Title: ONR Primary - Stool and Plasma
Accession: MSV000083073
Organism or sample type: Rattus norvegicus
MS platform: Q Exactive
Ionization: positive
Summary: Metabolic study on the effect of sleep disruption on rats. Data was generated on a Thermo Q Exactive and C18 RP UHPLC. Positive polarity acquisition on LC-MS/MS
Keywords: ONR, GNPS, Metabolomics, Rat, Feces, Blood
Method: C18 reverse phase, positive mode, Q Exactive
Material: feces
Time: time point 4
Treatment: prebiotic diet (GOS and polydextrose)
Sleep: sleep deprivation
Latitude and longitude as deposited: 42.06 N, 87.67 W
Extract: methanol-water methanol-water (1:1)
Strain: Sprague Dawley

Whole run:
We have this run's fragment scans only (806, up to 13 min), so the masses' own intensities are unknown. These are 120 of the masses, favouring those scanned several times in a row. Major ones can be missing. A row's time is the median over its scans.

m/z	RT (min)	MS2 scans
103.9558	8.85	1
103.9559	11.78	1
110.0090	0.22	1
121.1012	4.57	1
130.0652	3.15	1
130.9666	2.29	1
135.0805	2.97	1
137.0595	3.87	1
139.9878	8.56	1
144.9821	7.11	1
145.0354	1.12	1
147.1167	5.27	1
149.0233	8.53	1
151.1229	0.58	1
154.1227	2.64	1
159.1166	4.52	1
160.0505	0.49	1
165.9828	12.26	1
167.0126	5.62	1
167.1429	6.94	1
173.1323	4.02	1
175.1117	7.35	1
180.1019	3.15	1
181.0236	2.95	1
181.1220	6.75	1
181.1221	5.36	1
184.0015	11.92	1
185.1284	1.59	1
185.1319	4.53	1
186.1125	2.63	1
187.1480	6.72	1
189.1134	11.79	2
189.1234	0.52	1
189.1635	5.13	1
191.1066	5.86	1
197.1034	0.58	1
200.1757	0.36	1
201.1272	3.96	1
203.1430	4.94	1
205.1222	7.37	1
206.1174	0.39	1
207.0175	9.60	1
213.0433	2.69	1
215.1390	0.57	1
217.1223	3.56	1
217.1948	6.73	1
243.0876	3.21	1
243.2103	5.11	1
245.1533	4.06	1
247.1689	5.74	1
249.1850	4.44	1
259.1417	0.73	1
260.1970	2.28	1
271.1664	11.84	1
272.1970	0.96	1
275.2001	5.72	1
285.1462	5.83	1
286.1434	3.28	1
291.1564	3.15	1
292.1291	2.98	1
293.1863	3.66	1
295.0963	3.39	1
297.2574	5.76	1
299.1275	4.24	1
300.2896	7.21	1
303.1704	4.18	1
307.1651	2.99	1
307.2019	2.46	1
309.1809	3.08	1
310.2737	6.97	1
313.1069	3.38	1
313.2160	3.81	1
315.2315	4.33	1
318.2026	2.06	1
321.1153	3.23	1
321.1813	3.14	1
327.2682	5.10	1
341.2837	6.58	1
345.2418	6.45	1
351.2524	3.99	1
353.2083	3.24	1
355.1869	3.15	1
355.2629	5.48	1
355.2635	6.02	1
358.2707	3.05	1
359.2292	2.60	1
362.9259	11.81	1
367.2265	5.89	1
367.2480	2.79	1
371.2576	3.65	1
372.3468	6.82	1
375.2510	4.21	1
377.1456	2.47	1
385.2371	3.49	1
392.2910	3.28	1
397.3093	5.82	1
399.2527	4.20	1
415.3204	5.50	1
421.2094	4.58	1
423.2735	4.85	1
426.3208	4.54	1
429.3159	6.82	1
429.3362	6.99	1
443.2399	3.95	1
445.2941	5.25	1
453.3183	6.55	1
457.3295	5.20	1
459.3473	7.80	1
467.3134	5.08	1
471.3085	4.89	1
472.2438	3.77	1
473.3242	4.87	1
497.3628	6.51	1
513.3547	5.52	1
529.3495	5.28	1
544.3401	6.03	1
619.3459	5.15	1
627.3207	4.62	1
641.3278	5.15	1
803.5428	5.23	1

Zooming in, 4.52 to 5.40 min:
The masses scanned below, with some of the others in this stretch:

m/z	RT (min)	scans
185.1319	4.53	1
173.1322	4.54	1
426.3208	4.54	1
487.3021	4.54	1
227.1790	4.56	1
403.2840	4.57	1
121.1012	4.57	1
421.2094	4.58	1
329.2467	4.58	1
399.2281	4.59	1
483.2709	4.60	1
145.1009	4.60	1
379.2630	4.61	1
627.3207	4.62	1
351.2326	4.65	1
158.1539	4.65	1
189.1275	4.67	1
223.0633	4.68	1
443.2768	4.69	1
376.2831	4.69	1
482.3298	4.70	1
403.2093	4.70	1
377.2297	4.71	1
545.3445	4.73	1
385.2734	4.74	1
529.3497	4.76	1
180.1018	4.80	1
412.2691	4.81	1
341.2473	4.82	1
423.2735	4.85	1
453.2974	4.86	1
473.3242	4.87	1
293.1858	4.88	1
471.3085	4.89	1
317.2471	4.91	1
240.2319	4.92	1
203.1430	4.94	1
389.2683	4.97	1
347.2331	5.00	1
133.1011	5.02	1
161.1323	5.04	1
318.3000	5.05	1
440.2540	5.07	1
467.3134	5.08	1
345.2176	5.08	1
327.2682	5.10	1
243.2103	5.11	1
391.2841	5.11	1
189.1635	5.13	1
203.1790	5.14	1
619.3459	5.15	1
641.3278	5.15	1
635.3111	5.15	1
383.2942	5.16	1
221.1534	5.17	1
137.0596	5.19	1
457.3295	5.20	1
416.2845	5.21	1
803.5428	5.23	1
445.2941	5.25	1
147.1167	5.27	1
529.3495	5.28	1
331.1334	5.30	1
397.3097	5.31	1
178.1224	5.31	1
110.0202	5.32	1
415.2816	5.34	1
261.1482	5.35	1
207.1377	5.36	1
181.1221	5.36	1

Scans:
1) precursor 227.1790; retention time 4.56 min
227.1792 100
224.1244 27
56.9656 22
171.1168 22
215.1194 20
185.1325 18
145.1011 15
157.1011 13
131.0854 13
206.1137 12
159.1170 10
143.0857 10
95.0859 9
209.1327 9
Ion formula probably C17H23+. Confidence 0.65.
Peak assignments: 95.0859 C7H11+ | 131.0854 C10H11+ (C7H12 lost) | 143.0857 C11H11+ (C6H12 lost) | 145.1011 C11H13+ (C6H10 lost) | 157.1011 C12H13+ (C5H10 lost) | 159.1170 C12H15+ (C5H8 lost) | 171.1168 C13H15+ (C4H8 lost) | 185.1325 C14H17+ (C3H6 lost) | 227.1792 C17H23+ (precursor)

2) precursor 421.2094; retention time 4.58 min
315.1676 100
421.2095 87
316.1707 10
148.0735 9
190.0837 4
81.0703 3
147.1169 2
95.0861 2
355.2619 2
Ion C23H30N2NaO4+, likely [M+Na]+ of C23H30N2O4; structure open. Confidence 0.75.
Peak assignments: 148.0735 C7H11NNaO+ | 315.1676 C16H24N2NaO3+ | 421.2095 C23H30N2NaO4+ (precursor)

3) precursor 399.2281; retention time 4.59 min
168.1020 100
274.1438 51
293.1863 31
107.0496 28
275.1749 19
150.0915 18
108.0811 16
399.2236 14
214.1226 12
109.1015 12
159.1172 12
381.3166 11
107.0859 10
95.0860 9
Elutes with scan 2, and together they fit one molecule, C23H30N2O4, as [M+Na]+ there and [M+H]+ here. The ion is then C23H31N2O4+.
Peak assignments: 95.0860 C7H11+ | 107.0496 C7H7O+ | 107.0859 C8H11+ | 108.0811 C7H10N+ | 109.1015 C8H13+ | 150.0915 C9H12NO+ | 159.1172 C12H15+ | 168.1020 C9H14NO2+ | 214.1226 C14H16NO+ | 274.1438 C16H20NO3+ | 293.1863 C16H25N2O3+

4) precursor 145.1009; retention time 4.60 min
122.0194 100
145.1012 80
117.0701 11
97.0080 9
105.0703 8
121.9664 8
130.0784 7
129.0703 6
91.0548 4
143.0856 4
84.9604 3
The ion is C11H13+. Some main peaks are unassigned, so the spectrum may be mixed.

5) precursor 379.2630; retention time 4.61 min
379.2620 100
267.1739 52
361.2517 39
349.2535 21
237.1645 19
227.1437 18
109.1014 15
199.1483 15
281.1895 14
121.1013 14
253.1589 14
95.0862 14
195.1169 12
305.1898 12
Neutral losses: CH2O to 349.2535. By mass alone: 121.1013 C9H13+, 109.1014 C8H13+, 95.0862 C7H11+.

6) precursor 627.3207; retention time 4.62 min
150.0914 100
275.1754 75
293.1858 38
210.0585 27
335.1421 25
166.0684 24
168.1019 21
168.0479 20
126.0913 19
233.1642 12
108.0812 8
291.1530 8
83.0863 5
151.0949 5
Ion formula probably C33H47N4O6S+. Confidence 0.81.
Peak assignments: 83.0863 C6H11+ | 108.0812 C7H10N+ | 126.0913 C7H12NO+ | 150.0914 C9H12NO+ | 166.0684 C9H12NS+ | 168.0479 C8H10NOS+ | 168.1019 C9H14NO2+ | 210.0585 C10H12NO2S+ | 275.1754 C16H23N2O2+ | 291.1530 C16H23N2OS+ | 293.1858 C16H25N2O3+

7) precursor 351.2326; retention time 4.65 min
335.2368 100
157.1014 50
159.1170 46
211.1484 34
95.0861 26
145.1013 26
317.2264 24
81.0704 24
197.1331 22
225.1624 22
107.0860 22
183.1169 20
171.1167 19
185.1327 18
Ion formula probably C24H31O2+. May be an in-source fragment. Confidence 0.88.
Peak assignments: 81.0704 C6H9+ | 95.0861 C7H11+ | 107.0860 C8H11+ | 145.1013 C11H13+ | 157.1014 C12H13+ | 159.1170 C12H15+ | 171.1167 C13H15+ | 183.1169 C14H15+ | 185.1327 C14H17+ | 197.1331 C15H17+ | 211.1484 C16H19+

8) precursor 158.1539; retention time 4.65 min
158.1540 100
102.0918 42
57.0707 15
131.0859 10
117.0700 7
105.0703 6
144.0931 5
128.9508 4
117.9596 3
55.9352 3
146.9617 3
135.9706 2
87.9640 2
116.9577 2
Ion C9H20NO+, likely [M+H]+ of C9H19NO; structure open. A better scan would help confirm this. Confidence 0.79.
Peak assignments: 57.0707 C4H9+ | 102.0918 C5H12NO+ (C4H8 lost) | 158.1540 C9H20NO+ (precursor)

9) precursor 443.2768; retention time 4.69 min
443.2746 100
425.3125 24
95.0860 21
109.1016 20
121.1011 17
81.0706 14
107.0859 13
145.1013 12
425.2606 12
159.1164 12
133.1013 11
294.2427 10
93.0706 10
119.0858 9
By mass alone: 145.1013 C11H13+, 133.1013 C10H13+, 121.1011 C9H13+, 119.0858 C9H11+, 109.1016 C8H13+, 107.0859 C8H11+, 95.0860 C7H11+, 93.0706 C7H9+, 81.0706 C6H9+.

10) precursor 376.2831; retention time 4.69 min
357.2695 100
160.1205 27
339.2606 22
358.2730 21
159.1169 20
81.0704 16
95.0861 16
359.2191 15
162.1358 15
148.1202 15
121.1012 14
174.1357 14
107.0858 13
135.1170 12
Ion formula probably C23H38NO3+.

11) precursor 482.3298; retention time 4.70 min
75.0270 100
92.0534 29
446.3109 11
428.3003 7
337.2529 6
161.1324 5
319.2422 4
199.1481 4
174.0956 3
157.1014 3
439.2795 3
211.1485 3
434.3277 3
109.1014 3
Tentatively CSCCNC(=O)CCC(C)C1CCC2C3C(O)C(O)C4CC(O)CCC4(C)C3CCC12C (C27H47NO4S, [M+H]+). Confidence 0.57. Likely class: Steroids and steroid derivatives.
Structure candidates for C27H47NO4S [M+H]+, most likely first: 0.57 CSCCNC(=O)CCC(C)C1CCC2C3C(O)C(O)C4CC(O)CCC4(C)C3CCC12C | 0.17 CSCCNC(=O)CCC(C)C1CCC2C3C(O)CC4CC(O)CCC4(C)C3CC(O)C12C | 0.26 not listed
Peak assignments: 75.0270 C3H7S+ | 92.0534 C3H10NS+ | 161.1324 C12H17+ | 319.2422 C24H31+ | 337.2529 C24H33O+ | 428.3003 C27H42NOS+ (3 H2O lost) | 446.3109 C27H44NO2S+ (2 H2O lost)

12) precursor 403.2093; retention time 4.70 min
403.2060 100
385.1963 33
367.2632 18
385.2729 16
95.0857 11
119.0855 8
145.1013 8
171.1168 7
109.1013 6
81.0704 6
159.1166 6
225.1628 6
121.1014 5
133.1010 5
By mass alone: 171.1168 C13H15+, 159.1166 C12H15+, 145.1013 C11H13+, 133.1010 C10H13+, 121.1014 C9H13+, 119.0855 C9H11+, 109.1013 C8H13+, 95.0857 C7H11+, 81.0704 C6H9+.

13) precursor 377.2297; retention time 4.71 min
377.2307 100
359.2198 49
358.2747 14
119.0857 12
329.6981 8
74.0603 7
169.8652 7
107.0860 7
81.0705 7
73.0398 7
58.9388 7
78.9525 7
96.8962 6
Ion C20H34NaO5+, likely [M+Na]+ of C20H34O5; structure open. Confidence 0.81.
Structure candidates for C20H34O5 [M+Na]+, most likely first: 0.09 alprostadil, CCCCCC(O)C=CC1C(O)CC(=O)C1CCCCCCC(=O)O | 0.06 13,14-dihydro-15-keto Prostaglandin E1, CCCCCC(=O)CCC1C(O)CC(=O)C1CCCCCCC(=O)O | 0.03 CCCCCC(O)C=CC1C(O)CC(=O)C1CC=CCCCC(O)O | 0.82 not listed
Peak assignments: 81.0705 C6H9+ | 107.0860 C8H11+ | 119.0857 C9H11+ | 359.2198 C20H32NaO4+ (H2O lost) | 377.2307 C20H34NaO5+ (precursor)

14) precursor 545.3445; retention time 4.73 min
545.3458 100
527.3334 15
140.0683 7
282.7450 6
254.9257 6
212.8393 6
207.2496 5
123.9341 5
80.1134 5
Ion formula probably C30H50NaO7+.

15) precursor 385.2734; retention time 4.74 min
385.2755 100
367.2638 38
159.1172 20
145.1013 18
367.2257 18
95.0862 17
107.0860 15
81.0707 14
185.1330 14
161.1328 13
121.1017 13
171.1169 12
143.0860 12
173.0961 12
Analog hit: 9-acetyl-17-hydroxy-10,14-dimethyl-20-oxahexacyclo[11.9.0.0<2,10>.0<4,9>.0<14, 19>.0<19,21>]docosane | CC(=O)C12CCCCC1CC1C3CC4OC45CC(O)CCC5(C)C3CCC12C | [M+H-H2O]+ | delta +15.9949 | +O. That gives C25H37O3+. The scaffold is a hypothesis.
Peak assignments: 81.0707 C6H9+ | 95.0862 C7H11+ | 107.0860 C8H11+ | 121.1017 C9H13+ | 143.0860 C11H11+ | 145.1013 C11H13+ | 159.1172 C12H15+ | 161.1328 C12H17+ | 171.1169 C13H15+ | 173.0961 C12H13O+ | 185.1330 C14H17+ | 367.2638 C25H35O2+ (H2O lost) | 385.2755 C25H37O3+ (precursor)

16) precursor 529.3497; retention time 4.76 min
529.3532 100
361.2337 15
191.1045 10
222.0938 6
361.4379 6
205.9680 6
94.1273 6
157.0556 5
Ion formula probably C30H50NaO6+. A better scan would help confirm this.

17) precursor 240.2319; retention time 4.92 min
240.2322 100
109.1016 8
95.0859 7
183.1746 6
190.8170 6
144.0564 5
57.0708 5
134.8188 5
The ion is C15H30NO+. Confidence 0.94.
Peak assignments: 57.0708 C4H9+ | 95.0859 C7H11+ | 109.1016 C8H13+ | 183.1746 C12H23O+ (C3H7N lost) | 240.2322 C15H30NO+ (precursor)

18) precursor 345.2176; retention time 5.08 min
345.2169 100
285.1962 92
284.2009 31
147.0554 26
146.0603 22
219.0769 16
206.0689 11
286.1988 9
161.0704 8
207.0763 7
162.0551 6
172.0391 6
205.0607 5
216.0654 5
Ion C20H29N2O3+, likely [M+H]+ of C20H28N2O3; structure open. Confidence 0.86.
Peak assignments: 146.0603 C9H8NO+ | 147.0554 C8H7N2O+ | 161.0704 C9H9N2O+ | 162.0551 C9H8NO2+ | 172.0391 C10H6NO2+ | 205.0607 C10H9N2O3+ | 206.0689 C10H10N2O3+• | 207.0763 C10H11N2O3+ | 216.0654 C12H10NO3+ | 219.0769 C11H11N2O3+ | 284.2009 C19H26NO+ (CH3NO2 lost) | 285.1962 C18H25N2O+ (C2H4O2 lost) | 345.2169 C20H29N2O3+ (precursor)

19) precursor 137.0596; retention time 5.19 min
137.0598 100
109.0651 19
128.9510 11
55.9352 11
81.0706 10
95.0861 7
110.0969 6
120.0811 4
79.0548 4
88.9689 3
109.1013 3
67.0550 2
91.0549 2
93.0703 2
Neutral losses: CO to 109.0651, CO2 to 93.0703, CH2O2 to 91.0549. By mass alone: 109.0651 C7H9O+, 93.0703 C7H9+, 91.0549 C7H7+, 81.0706 C6H9+, 79.0548 C6H7+, 67.0550 C5H7+.

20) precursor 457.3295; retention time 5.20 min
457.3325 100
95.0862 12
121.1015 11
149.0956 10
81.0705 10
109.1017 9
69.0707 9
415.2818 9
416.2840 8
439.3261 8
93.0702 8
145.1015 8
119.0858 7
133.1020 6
Ion formula probably C29H45O4+. Confidence 0.50.
Peak assignments: 69.0707 C5H9+ | 81.0705 C6H9+ | 93.0702 C7H9+ | 95.0862 C7H11+ | 109.1017 C8H13+ | 119.0858 C9H11+ | 121.1015 C9H13+ | 133.1020 C10H13+ | 145.1015 C11H13+ | 149.0956 C10H13O+ | 457.3325 C29H45O4+ (precursor)

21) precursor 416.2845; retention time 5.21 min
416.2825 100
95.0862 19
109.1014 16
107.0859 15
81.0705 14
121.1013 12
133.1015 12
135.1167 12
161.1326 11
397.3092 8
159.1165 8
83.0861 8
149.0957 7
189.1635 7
By mass alone: 161.1326 C12H17+, 135.1167 C10H15+, 133.1015 C10H13+, 121.1013 C9H13+, 109.1014 C8H13+, 107.0859 C8H11+, 95.0862 C7H11+, 83.0861 C6H11+, 81.0705 C6H9+.

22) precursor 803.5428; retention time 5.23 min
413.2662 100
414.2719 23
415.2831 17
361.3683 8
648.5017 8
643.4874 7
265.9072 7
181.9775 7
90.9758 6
The ion is C48H76NaO8+. A better scan would help confirm this. Confidence 0.94.
Peak assignments: 413.2662 C24H38NaO4+ | 415.2831 C24H40NaO4+

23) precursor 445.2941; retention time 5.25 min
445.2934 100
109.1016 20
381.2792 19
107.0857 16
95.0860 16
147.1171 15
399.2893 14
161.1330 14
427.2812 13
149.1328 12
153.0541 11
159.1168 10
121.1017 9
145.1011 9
The ion is C27H41O5+. A better scan would help confirm this. Confidence 0.90.
Peak assignments: 95.0860 C7H11+ | 107.0857 C8H11+ | 109.1016 C8H13+ | 121.1017 C9H13+ | 145.1011 C11H13+ | 147.1171 C11H15+ | 149.1328 C11H17+ | 153.0541 C8H9O3+ | 159.1168 C12H15+ | 161.1330 C12H17+ | 381.2792 C26H37O2+ (CH2O2 + H2O lost) | 399.2893 C26H39O3+ (CH2O2 lost) | 445.2934 C27H41O5+ (precursor)

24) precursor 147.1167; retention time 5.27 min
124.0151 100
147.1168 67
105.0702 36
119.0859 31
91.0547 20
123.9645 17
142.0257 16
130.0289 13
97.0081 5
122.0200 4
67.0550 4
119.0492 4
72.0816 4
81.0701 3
The ion is C11H15+. A better scan would help confirm this.

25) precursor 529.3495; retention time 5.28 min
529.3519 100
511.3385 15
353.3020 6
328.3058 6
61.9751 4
Ion formula probably C30H50NaO6+.

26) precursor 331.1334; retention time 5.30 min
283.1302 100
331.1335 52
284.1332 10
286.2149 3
Neutral losses: CH4S to 283.1302.

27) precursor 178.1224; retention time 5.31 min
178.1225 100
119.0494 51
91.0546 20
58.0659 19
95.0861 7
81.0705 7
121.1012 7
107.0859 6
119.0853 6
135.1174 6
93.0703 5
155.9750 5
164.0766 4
Ion C11H16NO+, likely [M]+ of C11H16NO; structure open. Confidence 0.85.
Structure candidates for C11H16NO [M]+, most likely first: 0.35 (2-formylphenyl)methyl-trimethylazanium, C[N+](C)(C)Cc1ccccc1C=O | 0.14 trimethyl(phenacyl)azanium, C[N+](C)(C)CC(=O)c1ccccc1 | 0.12 (3-formylphenyl)methyl-trimethylazanium, C[N+](C)(C)Cc1cccc(C=O)c1 | 0.10 (4-formylphenyl)methyl-trimethylazanium, C[N+](C)(C)Cc1ccc(C=O)cc1 | 0.29 not listed
Peak assignments: 58.0659 C3H8N+ | 81.0705 C6H9+ (C5H7NO lost) | 91.0546 C7H7+ (C4H9NO lost) | 93.0703 C7H9+ (C4H7NO lost) | 95.0861 C7H11+ (C4H5NO lost) | 107.0859 C8H11+ (C3H5NO lost) | 119.0494 C8H7O+ (C3H9N lost) | 119.0853 C9H11+ (C2H5NO lost) | 121.1012 C9H13+ (C2H3NO lost) | 135.1174 C10H15+ (HNCO lost) | 178.1225 C11H16NO+ (precursor)

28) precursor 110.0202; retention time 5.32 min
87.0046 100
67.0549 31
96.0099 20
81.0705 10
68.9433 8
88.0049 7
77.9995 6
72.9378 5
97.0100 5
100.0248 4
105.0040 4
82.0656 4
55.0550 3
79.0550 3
Likely inorganic or metal-containing ion. A better scan would help confirm this. Confidence 0.89.

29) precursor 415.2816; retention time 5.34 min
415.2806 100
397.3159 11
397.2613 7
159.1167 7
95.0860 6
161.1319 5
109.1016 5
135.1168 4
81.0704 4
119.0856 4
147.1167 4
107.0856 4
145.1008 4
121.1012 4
The ion is C24H40NaO4+. Confidence 1.00. Likely class: Steroids and steroid derivatives.
Peak assignments: 81.0704 C6H9+ | 95.0860 C7H11+ | 107.0856 C8H11+ | 109.1016 C8H13+ | 119.0856 C9H11+ | 121.1012 C9H13+ | 135.1168 C10H15+ | 145.1008 C11H13+ | 147.1167 C11H15+ | 159.1167 C12H15+ | 161.1319 C12H17+ | 415.2806 C24H40NaO4+ (precursor)

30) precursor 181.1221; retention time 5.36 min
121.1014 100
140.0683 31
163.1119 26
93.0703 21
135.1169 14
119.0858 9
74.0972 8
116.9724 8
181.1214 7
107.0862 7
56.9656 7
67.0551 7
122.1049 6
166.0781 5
Ion C11H17O2+, likely [M+H]+ of C11H16O2; structure open. Confidence 0.89.
Peak assignments: 67.0551 C5H7+ | 93.0703 C7H9+ (C4H8O2 lost) | 107.0862 C8H11+ (C3H6O2 lost) | 119.0858 C9H11+ (C2H6O2 lost) | 121.1014 C9H13+ (C2H4O2 lost) | 135.1169 C10H15+ (CH2O2 lost) | 163.1119 C11H15O+ (H2O lost) | 181.1214 C11H17O2+ (precursor)

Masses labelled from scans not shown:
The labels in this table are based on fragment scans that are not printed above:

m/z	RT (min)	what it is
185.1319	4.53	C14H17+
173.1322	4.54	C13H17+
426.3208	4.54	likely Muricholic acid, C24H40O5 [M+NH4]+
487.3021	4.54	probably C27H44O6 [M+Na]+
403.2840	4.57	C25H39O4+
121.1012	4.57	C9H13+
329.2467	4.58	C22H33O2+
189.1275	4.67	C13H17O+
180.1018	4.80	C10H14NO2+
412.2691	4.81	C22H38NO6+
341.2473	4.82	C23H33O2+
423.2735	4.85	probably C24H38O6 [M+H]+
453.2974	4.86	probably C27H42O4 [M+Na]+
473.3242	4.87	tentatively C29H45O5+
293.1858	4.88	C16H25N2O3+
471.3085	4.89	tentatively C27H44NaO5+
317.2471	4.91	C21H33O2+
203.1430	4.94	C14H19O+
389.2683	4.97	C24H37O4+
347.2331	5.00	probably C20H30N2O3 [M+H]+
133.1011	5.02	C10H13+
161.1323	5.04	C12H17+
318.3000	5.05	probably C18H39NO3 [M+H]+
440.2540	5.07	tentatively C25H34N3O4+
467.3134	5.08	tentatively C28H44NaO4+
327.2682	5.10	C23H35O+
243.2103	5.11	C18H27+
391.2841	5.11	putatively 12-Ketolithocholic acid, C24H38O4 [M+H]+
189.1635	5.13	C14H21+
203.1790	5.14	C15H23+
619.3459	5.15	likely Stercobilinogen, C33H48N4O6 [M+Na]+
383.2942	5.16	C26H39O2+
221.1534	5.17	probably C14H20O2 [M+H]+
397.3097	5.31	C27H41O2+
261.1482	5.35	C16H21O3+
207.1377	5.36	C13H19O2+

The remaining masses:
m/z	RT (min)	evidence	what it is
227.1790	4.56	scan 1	tentatively C17H23+
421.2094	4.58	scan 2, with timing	probably [M+Na]+ of the molecule that gives 399.2281 (C23H30N2O4)
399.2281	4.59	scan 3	probably C23H30N2O4 [M+H]+
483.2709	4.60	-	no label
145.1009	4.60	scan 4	probably C11H13+ (the spectrum may be mixed)
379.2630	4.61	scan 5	no label
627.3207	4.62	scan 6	tentatively C33H47N4O6S+
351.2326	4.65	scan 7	tentatively C24H31O2+
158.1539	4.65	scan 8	probably C9H19NO [M+H]+
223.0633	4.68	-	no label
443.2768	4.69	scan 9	no label
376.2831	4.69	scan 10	tentatively C23H38NO3+
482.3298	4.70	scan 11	tentatively CSCCNC(=O)CCC(C)C1CCC2C3C(O)C(O)C4CC(O)CCC4(C)C3CCC12C, C27H47NO4S [M+H]+
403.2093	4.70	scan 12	no label
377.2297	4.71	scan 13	probably C20H34O5 [M+Na]+
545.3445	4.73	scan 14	tentatively C30H50NaO7+
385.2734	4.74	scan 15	C25H37O3+
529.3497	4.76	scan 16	tentatively C30H50NaO6+
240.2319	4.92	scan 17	C15H30NO+
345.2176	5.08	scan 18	probably C20H28N2O3 [M+H]+
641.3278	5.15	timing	probably [M+2Na-H]+ of the molecule that gives 619.3459 (likely Stercobilinogen)
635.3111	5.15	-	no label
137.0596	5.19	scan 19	no label
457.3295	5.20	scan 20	tentatively C29H45O4+
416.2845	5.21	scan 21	no label
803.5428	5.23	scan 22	probably C48H76NaO8+
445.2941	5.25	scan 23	probably C27H41O5+
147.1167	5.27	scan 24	probably C11H15+
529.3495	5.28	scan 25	tentatively C30H50NaO6+
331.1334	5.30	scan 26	no label
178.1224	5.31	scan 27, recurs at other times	probably C11H16NO [M]+ (perhaps background, or a peak's tail)
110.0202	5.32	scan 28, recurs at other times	probably an inorganic or metal-containing ion (perhaps background, or a peak's tail)
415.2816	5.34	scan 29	C24H40NaO4+
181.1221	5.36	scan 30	probably C11H16O2 [M+H]+

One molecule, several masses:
- At 4.59 min, 2 masses probably come from one molecule, C23H30N2O4: 399.2281 [M+H]+ and 421.2094 [M+Na]+.
- At 5.15 min, 2 masses probably come from one molecule, likely Stercobilinogen (C33H48N4O6): 619.3459 [M+Na]+ and 641.3278 [M+2Na-H]+.